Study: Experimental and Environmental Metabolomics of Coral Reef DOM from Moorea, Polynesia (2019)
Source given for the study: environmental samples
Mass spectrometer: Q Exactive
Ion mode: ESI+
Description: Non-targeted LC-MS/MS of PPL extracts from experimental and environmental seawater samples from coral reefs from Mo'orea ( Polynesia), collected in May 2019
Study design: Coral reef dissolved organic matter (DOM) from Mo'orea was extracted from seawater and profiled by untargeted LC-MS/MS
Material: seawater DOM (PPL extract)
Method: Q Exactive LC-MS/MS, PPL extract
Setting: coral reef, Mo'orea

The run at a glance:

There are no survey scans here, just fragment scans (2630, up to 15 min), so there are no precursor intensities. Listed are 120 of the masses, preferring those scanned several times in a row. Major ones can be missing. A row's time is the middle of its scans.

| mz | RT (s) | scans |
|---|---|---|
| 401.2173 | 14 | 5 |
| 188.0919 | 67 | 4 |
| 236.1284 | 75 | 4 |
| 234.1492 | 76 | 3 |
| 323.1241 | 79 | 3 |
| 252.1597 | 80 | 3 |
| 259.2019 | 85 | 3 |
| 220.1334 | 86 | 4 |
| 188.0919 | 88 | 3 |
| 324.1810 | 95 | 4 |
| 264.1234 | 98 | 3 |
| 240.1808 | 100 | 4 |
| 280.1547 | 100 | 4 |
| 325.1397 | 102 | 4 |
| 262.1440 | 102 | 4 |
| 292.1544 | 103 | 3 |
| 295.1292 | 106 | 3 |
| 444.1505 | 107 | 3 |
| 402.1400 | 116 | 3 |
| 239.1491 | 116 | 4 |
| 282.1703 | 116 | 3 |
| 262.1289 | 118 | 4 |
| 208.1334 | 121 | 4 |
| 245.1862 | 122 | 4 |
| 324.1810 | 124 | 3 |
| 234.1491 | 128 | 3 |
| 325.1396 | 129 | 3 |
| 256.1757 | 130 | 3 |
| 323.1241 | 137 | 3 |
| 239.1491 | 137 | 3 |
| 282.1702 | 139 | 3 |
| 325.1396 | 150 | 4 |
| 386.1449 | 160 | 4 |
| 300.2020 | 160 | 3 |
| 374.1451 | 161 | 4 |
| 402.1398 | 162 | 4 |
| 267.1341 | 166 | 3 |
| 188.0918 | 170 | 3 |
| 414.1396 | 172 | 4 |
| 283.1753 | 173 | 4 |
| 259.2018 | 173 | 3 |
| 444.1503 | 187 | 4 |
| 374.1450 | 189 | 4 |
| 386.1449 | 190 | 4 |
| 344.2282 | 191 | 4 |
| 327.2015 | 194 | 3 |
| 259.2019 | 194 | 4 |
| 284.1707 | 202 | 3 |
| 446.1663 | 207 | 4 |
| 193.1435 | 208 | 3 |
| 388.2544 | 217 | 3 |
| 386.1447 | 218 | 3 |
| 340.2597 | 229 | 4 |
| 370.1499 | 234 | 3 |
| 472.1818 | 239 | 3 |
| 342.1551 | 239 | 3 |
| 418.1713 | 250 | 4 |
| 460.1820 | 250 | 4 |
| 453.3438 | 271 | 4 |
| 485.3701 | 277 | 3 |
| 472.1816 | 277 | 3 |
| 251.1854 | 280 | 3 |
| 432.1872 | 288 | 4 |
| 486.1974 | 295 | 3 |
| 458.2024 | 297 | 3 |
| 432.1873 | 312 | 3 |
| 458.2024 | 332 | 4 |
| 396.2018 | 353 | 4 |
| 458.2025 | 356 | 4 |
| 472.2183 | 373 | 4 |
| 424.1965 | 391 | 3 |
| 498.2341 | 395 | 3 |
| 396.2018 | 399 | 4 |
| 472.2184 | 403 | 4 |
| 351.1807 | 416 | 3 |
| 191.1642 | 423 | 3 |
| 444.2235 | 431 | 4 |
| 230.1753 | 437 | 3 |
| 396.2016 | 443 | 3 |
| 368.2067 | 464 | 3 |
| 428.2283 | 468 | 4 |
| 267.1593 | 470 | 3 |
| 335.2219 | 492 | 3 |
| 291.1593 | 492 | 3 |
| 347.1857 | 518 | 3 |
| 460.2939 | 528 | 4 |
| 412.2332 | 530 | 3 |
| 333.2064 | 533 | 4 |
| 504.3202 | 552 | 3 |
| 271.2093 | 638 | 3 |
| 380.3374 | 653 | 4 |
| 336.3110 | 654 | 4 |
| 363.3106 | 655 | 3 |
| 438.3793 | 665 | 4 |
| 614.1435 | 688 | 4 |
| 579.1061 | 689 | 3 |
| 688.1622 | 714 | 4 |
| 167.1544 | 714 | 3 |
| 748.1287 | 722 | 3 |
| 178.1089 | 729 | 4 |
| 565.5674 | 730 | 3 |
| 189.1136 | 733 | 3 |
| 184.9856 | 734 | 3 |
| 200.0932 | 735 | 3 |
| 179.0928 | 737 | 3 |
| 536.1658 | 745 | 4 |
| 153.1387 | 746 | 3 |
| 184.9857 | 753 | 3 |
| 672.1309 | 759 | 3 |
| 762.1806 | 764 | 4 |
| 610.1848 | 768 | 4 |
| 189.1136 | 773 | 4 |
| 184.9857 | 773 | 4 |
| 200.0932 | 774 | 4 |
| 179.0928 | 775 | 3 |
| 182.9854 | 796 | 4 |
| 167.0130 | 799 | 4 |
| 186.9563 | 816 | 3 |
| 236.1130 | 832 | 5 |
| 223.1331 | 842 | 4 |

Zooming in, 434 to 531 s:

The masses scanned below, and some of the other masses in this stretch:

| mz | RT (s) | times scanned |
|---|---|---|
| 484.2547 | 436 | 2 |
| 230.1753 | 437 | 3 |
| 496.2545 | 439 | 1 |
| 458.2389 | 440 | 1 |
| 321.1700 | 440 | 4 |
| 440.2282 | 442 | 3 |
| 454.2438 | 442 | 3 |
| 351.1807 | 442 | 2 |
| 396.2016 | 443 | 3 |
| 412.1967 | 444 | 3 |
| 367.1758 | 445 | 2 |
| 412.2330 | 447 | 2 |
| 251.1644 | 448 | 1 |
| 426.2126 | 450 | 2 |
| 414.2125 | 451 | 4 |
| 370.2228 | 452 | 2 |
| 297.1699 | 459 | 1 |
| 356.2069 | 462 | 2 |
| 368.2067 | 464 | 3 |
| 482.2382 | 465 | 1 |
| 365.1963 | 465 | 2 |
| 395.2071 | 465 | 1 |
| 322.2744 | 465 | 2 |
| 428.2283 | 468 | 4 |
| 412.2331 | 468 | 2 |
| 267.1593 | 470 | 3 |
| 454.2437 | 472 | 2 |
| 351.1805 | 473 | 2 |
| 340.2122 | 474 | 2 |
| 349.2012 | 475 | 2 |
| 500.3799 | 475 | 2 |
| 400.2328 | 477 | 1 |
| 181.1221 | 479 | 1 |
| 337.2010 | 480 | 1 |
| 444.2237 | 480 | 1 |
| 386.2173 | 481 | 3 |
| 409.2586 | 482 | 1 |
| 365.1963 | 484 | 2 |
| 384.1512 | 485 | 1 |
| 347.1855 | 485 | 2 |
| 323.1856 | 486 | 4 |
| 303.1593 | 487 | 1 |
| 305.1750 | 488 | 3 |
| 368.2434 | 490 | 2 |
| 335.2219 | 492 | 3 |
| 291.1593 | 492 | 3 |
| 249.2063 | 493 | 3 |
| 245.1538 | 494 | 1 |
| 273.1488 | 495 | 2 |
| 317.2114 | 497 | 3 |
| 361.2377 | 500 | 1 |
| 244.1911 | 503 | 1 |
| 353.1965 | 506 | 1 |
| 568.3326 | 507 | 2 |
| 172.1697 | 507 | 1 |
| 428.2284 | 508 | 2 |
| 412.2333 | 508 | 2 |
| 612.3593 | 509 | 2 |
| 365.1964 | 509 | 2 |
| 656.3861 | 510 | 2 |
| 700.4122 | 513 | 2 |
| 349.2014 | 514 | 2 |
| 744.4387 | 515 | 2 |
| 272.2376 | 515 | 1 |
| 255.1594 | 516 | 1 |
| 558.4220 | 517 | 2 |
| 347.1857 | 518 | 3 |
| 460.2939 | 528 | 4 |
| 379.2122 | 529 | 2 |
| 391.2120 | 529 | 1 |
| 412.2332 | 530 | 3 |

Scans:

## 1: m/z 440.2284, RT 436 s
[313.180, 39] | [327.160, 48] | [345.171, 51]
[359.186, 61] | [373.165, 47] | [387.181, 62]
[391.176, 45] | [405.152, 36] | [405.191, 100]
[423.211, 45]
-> Likely formula C22H30O8 ([M+NH4]+, ion C22H34NO8+).
Fragment ions:
m/z 405.191 C22H29O7+
m/z 391.176 C21H27O7+
m/z 387.181 C22H27O6+
m/z 373.165 C21H25O6+
m/z 359.186 C21H27O5+
m/z 345.171 C20H25O5+
m/z 327.160 C20H23O4+
m/z 313.180 C20H25O3+

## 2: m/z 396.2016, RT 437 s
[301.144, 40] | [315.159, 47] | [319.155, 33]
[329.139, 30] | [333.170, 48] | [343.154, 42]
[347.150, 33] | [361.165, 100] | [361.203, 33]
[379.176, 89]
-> Likely formula C20H26O7 ([M+NH4]+, ion C20H30NO7+).
Fragment ions:
m/z 379.176 C20H27O7+
m/z 361.165 C20H25O6+
m/z 347.150 C19H23O6+
m/z 343.154 C20H23O5+
m/z 333.170 C19H25O5+
m/z 329.139 C19H21O5+
m/z 319.155 C18H23O5+
m/z 315.159 C19H23O4+
m/z 301.144 C18H21O4+

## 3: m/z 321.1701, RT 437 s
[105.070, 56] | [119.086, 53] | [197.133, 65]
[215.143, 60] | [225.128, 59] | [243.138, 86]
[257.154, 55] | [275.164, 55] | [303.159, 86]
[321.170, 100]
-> The ion is C18H25O5+.
Fragment ions:
m/z 321.170 C18H25O5+ precursor
m/z 303.159 C18H23O4+
m/z 275.164 C17H23O3+
m/z 257.154 C17H21O2+
m/z 243.138 C16H19O2+
m/z 225.128 C16H17O+
m/z 215.143 C15H19O+
m/z 197.133 C15H17+
m/z 119.086 C9H11+
m/z 105.070 C8H9+

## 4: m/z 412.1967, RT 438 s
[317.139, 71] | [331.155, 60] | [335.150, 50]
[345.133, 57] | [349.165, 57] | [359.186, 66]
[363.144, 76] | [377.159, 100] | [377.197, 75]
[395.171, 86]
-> Likely formula C20H26O8 ([M+NH4]+, ion C20H30NO8+).
Fragment ions:
m/z 395.171 C20H27O8+
m/z 377.159 C20H25O7+
m/z 363.144 C19H23O7+
m/z 349.165 C19H25O6+
m/z 345.133 C19H21O6+
m/z 335.150 C18H23O6+
m/z 331.155 C19H23O5+
m/z 317.139 C18H21O5+

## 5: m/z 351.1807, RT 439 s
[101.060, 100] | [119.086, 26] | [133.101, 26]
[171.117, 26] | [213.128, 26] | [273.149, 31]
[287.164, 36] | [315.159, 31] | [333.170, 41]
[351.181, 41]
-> The ion is C19H27O6+.
Fragment ions:
m/z 351.181 C19H27O6+ precursor
m/z 333.170 C19H25O5+
m/z 315.159 C19H23O4+
m/z 287.164 C18H23O3+
m/z 273.149 C17H21O3+
m/z 213.128 C15H17O+
m/z 171.117 C13H15+
m/z 133.101 C10H13+
m/z 119.086 C9H11+
m/z 101.060 C5H9O2+

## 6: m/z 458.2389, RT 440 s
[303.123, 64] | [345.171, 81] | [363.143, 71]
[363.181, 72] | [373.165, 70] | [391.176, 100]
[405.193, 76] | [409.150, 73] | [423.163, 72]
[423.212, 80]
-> Likely formula C22H32O9 ([M+NH4]+, ion C22H36NO9+).
Fragment ions:
m/z 391.176 C21H27O7+
m/z 373.165 C21H25O6+
m/z 363.181 C20H27O6+
m/z 363.143 C19H23O7+
m/z 345.171 C20H25O5+

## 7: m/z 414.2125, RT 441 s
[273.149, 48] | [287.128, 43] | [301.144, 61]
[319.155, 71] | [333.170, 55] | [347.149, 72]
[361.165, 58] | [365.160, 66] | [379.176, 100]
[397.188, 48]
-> Likely formula C20H28O8 ([M+NH4]+, ion C20H32NO8+).
Fragment ions:
m/z 379.176 C20H27O7+
m/z 365.160 C19H25O7+
m/z 361.165 C20H25O6+
m/z 347.149 C19H23O6+
m/z 333.170 C19H25O5+
m/z 319.155 C18H23O5+
m/z 301.144 C18H21O4+
m/z 287.128 C17H19O4+
m/z 273.149 C17H21O3+

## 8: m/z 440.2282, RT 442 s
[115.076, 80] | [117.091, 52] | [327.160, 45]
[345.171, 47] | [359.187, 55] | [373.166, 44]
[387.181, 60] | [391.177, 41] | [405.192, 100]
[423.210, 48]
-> Likely formula C22H30O8 ([M+NH4]+, ion C22H34NO8+).
Fragment ions:
m/z 405.192 C22H29O7+
m/z 387.181 C22H27O6+
m/z 373.166 C21H25O6+
m/z 359.187 C21H27O5+
m/z 345.171 C20H25O5+
m/z 327.160 C20H23O4+
m/z 117.091 C6H13O2+
m/z 115.076 C6H11O2+

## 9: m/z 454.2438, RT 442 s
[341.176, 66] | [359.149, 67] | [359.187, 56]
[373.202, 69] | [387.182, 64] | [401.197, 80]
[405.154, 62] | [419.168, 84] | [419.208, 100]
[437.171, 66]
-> Likely formula C23H32O8 ([M+NH4]+, ion C23H36NO8+).
Fragment ions:
m/z 419.208 C23H31O7+
m/z 401.197 C23H29O6+
m/z 387.182 C22H27O6+
m/z 373.202 C22H29O5+
m/z 359.187 C21H27O5+
m/z 359.149 C20H23O6+
m/z 341.176 C21H25O4+

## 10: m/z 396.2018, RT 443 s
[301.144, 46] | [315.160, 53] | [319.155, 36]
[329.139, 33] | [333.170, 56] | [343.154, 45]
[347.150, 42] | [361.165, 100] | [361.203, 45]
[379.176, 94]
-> Likely formula C20H26O7 ([M+NH4]+, ion C20H30NO7+).
Fragment ions:
m/z 379.176 C20H27O7+
m/z 361.165 C20H25O6+
m/z 347.150 C19H23O6+
m/z 343.154 C20H23O5+
m/z 333.170 C19H25O5+
m/z 329.139 C19H21O5+
m/z 319.155 C18H23O5+
m/z 315.160 C19H23O4+
m/z 301.144 C18H21O4+

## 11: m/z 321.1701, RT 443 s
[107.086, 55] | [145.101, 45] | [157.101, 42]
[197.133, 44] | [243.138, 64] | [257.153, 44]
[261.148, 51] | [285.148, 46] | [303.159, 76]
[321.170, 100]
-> The ion is C18H25O5+.
Fragment ions:
m/z 321.170 C18H25O5+ precursor
m/z 303.159 C18H23O4+
m/z 285.148 C18H21O3+
m/z 261.148 C16H21O3+
m/z 257.153 C17H21O2+
m/z 243.138 C16H19O2+
m/z 197.133 C15H17+
m/z 157.101 C12H13+
m/z 145.101 C11H13+
m/z 107.086 C8H11+

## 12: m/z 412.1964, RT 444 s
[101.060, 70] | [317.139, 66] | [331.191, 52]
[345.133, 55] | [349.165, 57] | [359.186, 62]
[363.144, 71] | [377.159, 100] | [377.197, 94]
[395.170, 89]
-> Likely formula C20H26O8 ([M+NH4]+, ion C20H30NO8+).
Fragment ions:
m/z 395.170 C20H27O8+
m/z 377.159 C20H25O7+
m/z 363.144 C19H23O7+
m/z 349.165 C19H25O6+
m/z 345.133 C19H21O6+
m/z 317.139 C18H21O5+
m/z 101.060 C5H9O2+

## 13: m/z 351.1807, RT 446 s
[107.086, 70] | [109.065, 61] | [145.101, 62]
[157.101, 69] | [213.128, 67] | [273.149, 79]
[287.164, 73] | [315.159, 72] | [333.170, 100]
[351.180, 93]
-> The ion is C19H27O6+.
Fragment ions:
m/z 351.180 C19H27O6+ precursor
m/z 333.170 C19H25O5+
m/z 315.159 C19H23O4+
m/z 287.164 C18H23O3+
m/z 273.149 C17H21O3+
m/z 213.128 C15H17O+
m/z 157.101 C12H13+
m/z 145.101 C11H13+
m/z 109.065 C7H9O+
m/z 107.086 C8H11+

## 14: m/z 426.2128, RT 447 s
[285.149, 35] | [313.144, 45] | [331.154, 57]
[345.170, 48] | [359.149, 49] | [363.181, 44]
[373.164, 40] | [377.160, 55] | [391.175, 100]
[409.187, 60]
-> Likely formula C21H28O8 ([M+NH4]+, ion C21H32NO8+).
Fragment ions:
m/z 409.187 C21H29O8+
m/z 391.175 C21H27O7+
m/z 377.160 C20H25O7+
m/z 373.164 C21H25O6+
m/z 363.181 C20H27O6+
m/z 359.149 C20H23O6+
m/z 345.170 C20H25O5+
m/z 331.154 C19H23O5+
m/z 313.144 C19H21O4+
m/z 285.149 C18H21O3+

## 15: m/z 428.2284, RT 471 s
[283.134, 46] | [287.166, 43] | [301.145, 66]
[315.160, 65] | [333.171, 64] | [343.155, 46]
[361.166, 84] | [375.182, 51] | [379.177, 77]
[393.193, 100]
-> Likely formula C21H30O8 ([M+NH4]+, ion C21H34NO8+).
Fragment ions:
m/z 393.193 C21H29O7+
m/z 379.177 C20H27O7+
m/z 375.182 C21H27O6+
m/z 361.166 C20H25O6+
m/z 343.155 C20H23O5+
m/z 333.171 C19H25O5+
m/z 315.160 C19H23O4+
m/z 287.166 C18H23O3+
m/z 283.134 C18H19O3+

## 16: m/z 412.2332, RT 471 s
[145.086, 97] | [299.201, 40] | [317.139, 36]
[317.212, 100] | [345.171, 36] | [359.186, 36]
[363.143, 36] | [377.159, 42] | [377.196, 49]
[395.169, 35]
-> Likely formula C21H30O7 ([M+NH4]+, ion C21H34NO7+).
Fragment ions:
m/z 377.196 C21H29O6+
m/z 359.186 C21H27O5+
m/z 345.171 C20H25O5+
m/z 317.212 C20H29O3+
m/z 317.139 C18H21O5+
m/z 299.201 C20H27O2+
m/z 145.086 C7H13O3+

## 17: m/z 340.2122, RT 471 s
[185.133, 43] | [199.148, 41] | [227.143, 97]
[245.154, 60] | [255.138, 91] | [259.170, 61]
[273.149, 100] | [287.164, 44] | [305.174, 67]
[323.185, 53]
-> Likely formula C18H26O5 ([M+NH4]+, ion C18H30NO5+).
Fragment ions:
m/z 323.185 C18H27O5+
m/z 305.174 C18H25O4+
m/z 287.164 C18H23O3+
m/z 273.149 C17H21O3+
m/z 259.170 C17H23O2+
m/z 255.138 C17H19O2+
m/z 245.154 C16H21O2+
m/z 227.143 C16H19O+
m/z 199.148 C15H19+
m/z 185.133 C14H17+

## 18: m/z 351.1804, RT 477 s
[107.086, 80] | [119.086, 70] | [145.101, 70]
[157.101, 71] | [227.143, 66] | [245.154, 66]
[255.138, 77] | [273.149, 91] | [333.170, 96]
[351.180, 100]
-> The ion is C19H27O6+.
Fragment ions:
m/z 351.180 C19H27O6+ precursor
m/z 333.170 C19H25O5+
m/z 273.149 C17H21O3+
m/z 255.138 C17H19O2+
m/z 245.154 C16H21O2+
m/z 227.143 C16H19O+
m/z 157.101 C12H13+
m/z 145.101 C11H13+
m/z 119.086 C9H11+
m/z 107.086 C8H11+

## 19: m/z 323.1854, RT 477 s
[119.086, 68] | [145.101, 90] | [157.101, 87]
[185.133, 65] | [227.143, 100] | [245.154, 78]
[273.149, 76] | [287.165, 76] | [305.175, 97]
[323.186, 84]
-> The ion is C18H27O5+.
Fragment ions:
m/z 323.186 C18H27O5+ precursor
m/z 305.175 C18H25O4+
m/z 287.165 C18H23O3+
m/z 273.149 C17H21O3+
m/z 245.154 C16H21O2+
m/z 227.143 C16H19O+
m/z 185.133 C14H17+
m/z 157.101 C12H13+
m/z 145.101 C11H13+
m/z 119.086 C9H11+

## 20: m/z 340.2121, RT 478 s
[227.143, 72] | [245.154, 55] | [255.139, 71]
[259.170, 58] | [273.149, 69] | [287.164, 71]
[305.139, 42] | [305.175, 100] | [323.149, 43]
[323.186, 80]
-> The ion is C18H30NO5+.
Fragment ions:
m/z 323.186 C18H27O5+
m/z 305.175 C18H25O4+
m/z 287.164 C18H23O3+
m/z 273.149 C17H21O3+
m/z 259.170 C17H23O2+
m/z 255.139 C17H19O2+
m/z 245.154 C16H21O2+
m/z 227.143 C16H19O+

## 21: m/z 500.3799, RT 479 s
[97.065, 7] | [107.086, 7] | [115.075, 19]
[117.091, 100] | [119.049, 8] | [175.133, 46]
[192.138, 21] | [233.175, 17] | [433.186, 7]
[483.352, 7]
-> The ion is C24H54NO9+.
Fragment ions:
m/z 483.352 C24H51O9+
m/z 233.175 C12H25O4+
m/z 192.138 C12H18NO+
m/z 175.133 C9H19O3+
m/z 119.049 C8H7O+
m/z 117.091 C6H13O2+
m/z 115.075 C6H11O2+
m/z 107.086 C8H11+
m/z 97.065 C6H9O+

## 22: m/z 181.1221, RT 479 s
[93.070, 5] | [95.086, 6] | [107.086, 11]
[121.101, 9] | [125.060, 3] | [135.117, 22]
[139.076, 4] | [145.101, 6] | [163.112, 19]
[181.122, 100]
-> C11H16O2, seen as [M+H]+. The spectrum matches Dihydroactinidiolide, CC1(C)CCCC2(C)OC(=O)C=C12 (MSI level 2).
Fragment ions:
m/z 181.122 C11H17O2+ precursor
m/z 163.112 C11H15O+
m/z 145.101 C11H13+
m/z 139.076 C8H11O2+
m/z 135.117 C10H15+
m/z 125.060 C7H9O2+
m/z 121.101 C9H13+
m/z 107.086 C8H11+
m/z 95.086 C7H11+
m/z 93.070 C7H9+

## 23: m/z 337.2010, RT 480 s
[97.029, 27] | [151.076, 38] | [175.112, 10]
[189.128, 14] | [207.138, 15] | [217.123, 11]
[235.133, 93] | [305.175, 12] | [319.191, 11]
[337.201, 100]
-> The ion is C19H29O5+.
Fragment ions:
m/z 337.201 C19H29O5+ precursor
m/z 319.191 C19H27O4+
m/z 305.175 C18H25O4+
m/z 235.133 C14H19O3+
m/z 217.123 C14H17O2+
m/z 207.138 C13H19O2+
m/z 189.128 C13H17O+
m/z 175.112 C12H15O+
m/z 151.076 C9H11O2+
m/z 97.029 C5H5O2+

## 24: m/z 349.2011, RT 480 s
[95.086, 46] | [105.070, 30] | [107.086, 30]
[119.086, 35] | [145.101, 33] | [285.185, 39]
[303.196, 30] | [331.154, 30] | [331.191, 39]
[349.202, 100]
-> The ion is C20H29O5+.
Fragment ions:
m/z 349.202 C20H29O5+ precursor
m/z 331.191 C20H27O4+
m/z 303.196 C19H27O3+
m/z 285.185 C19H25O2+
m/z 145.101 C11H13+
m/z 119.086 C9H11+
m/z 107.086 C8H11+
m/z 105.070 C8H9+
m/z 95.086 C7H11+

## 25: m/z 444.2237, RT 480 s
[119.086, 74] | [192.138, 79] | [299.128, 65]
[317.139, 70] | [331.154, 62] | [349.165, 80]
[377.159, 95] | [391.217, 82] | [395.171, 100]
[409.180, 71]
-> The ion is C21H34NO9+.
Fragment ions:
m/z 395.171 C20H27O8+
m/z 377.159 C20H25O7+
m/z 349.165 C19H25O6+
m/z 331.154 C19H23O5+
m/z 317.139 C18H21O5+
m/z 299.128 C18H19O4+
m/z 192.138 C12H18NO+
m/z 119.086 C9H11+

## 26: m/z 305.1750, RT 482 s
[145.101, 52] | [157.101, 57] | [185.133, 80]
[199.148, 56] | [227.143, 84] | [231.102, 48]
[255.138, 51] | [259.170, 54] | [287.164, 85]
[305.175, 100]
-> Level 3: related to the [M+H]+ ion of Damsin, C=C1C(=O)OC2C1CCC(C)C1CCC(=O)C12C, with +C3H4O (+56.0262 Da). So [M+H]+ of C18H24O4. The formula is firmer than the structure.
Fragment ions:
m/z 305.175 C18H25O4+ precursor
m/z 287.164 C18H23O3+
m/z 259.170 C17H23O2+
m/z 231.102 C14H15O3+
m/z 227.143 C16H19O+
m/z 185.133 C14H17+
m/z 157.101 C12H13+
m/z 145.101 C11H13+

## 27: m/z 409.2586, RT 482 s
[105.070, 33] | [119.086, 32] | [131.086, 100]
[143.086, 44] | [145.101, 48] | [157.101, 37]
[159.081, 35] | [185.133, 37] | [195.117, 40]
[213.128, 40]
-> The ion is C23H37O6+.
Fragment ions:
m/z 213.128 C15H17O+
m/z 195.117 C15H15+
m/z 185.133 C14H17+
m/z 159.081 C11H11O+
m/z 157.101 C12H13+
m/z 145.101 C11H13+
m/z 143.086 C11H11+
m/z 131.086 C10H11+
m/z 119.086 C9H11+
m/z 105.070 C8H9+

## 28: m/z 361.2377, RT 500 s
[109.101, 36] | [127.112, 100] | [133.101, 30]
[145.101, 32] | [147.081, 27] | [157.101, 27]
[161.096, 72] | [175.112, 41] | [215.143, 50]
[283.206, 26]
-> The ion is C22H33O4+.
Fragment ions:
m/z 283.206 C20H27O+
m/z 215.143 C15H19O+
m/z 175.112 C12H15O+
m/z 161.096 C11H13O+
m/z 157.101 C12H13+
m/z 147.081 C10H11O+
m/z 145.101 C11H13+
m/z 133.101 C10H13+
m/z 127.112 C8H15O+
m/z 109.101 C8H13+

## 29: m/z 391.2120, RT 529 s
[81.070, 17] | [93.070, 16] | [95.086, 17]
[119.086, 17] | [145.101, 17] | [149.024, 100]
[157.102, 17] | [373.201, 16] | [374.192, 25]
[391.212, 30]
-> The ion is C22H31O6+.
Fragment ions:
m/z 391.212 C22H31O6+ precursor
m/z 373.201 C22H29O5+
m/z 157.102 C12H13+
m/z 149.024 C8H5O3+
m/z 145.101 C11H13+
m/z 119.086 C9H11+
m/z 95.086 C7H11+
m/z 93.070 C7H9+
m/z 81.070 C6H9+

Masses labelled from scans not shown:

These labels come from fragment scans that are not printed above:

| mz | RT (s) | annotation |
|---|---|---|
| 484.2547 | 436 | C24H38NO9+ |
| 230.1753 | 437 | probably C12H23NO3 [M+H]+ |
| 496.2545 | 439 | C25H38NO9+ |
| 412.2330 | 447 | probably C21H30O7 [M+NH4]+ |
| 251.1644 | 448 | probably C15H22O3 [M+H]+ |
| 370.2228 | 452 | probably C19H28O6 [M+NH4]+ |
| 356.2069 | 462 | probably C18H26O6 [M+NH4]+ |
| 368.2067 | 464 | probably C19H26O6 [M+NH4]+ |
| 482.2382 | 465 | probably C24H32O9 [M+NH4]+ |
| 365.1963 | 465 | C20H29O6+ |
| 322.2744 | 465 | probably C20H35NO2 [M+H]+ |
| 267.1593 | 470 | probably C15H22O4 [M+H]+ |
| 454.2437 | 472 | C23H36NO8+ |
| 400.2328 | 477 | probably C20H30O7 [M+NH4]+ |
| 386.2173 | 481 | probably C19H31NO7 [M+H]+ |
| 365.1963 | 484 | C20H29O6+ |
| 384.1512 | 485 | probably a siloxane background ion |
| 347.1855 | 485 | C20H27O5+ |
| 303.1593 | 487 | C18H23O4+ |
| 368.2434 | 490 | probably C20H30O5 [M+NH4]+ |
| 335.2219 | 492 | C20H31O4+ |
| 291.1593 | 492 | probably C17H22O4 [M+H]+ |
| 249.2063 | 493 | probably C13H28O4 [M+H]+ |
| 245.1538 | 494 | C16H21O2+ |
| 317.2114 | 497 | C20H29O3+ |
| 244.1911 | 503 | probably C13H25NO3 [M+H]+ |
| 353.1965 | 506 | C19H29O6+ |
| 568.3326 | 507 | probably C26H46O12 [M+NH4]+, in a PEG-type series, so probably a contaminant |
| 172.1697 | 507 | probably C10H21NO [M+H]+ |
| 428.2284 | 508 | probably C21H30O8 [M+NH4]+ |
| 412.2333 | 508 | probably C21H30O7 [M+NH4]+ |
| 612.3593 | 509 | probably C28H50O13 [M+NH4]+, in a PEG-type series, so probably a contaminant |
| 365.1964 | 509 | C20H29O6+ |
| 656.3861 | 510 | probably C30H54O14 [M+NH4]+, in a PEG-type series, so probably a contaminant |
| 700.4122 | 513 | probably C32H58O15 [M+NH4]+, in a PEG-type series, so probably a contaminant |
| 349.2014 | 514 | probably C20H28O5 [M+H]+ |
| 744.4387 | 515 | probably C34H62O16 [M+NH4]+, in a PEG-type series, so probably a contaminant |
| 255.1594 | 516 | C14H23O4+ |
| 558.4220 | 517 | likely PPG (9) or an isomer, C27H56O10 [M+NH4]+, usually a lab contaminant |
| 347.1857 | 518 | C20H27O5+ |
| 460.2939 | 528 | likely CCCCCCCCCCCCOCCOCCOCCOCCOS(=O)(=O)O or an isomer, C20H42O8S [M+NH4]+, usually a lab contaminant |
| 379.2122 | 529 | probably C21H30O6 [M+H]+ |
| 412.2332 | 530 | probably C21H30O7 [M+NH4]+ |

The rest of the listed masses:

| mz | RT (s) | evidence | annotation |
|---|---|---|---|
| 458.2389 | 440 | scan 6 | probably C22H32O9 [M+NH4]+ |
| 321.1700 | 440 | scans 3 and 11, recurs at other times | C18H25O5+ (perhaps background, or a peak's tail) |
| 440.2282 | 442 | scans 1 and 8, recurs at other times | probably C22H30O8 [M+NH4]+ (perhaps background, or a peak's tail) |
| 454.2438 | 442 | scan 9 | probably C23H32O8 [M+NH4]+ |
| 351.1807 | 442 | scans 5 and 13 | C19H27O6+ |
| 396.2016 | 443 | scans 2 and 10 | probably C20H26O7 [M+NH4]+ |
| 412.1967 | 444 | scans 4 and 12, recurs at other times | probably C20H26O8 [M+NH4]+ (perhaps background, or a peak's tail) |
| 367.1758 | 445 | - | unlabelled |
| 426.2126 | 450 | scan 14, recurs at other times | probably C21H28O8 [M+NH4]+ (perhaps background, or a peak's tail) |
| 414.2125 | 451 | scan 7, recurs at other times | probably C20H28O8 [M+NH4]+ (perhaps background, or a peak's tail) |
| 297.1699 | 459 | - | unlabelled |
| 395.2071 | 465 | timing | probably [M+H]+ of the molecule that gives 412.2331 (C21H30O7) |
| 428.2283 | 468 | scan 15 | probably C21H30O8 [M+NH4]+ |
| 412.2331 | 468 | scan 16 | probably C21H30O7 [M+NH4]+ |
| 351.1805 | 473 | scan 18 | C19H27O6+ |
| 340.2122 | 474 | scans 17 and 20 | probably C18H26O5 [M+NH4]+ |
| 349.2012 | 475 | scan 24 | C20H29O5+ |
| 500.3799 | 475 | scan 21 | C24H54NO9+ |
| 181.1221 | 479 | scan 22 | putatively Dihydroactinidiolide, C11H16O2 [M+H]+ |
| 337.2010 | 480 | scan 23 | C19H29O5+ |
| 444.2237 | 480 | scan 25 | C21H34NO9+ |
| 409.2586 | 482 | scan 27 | C23H37O6+ |
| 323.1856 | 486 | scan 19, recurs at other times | C18H27O5+ (perhaps background, or a peak's tail) |
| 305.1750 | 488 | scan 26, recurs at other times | probably C18H24O4 [M+H]+ (perhaps background, or a peak's tail) |
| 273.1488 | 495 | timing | probably [M+H-H2O]+ of the molecule that gives 291.1593 (C17H22O4) |
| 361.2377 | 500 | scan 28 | C22H33O4+ |
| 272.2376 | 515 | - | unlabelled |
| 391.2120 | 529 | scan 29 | C22H31O6+ |

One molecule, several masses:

- At 468 s, 2 masses probably come from one molecule, C21H30O7: 412.2331 [M+NH4]+ and 395.2071 [M+H]+.
- At 492 s, 2 masses probably come from one molecule, C17H22O4: 291.1593 [M+H]+ and 273.1488 [M+H-H2O]+.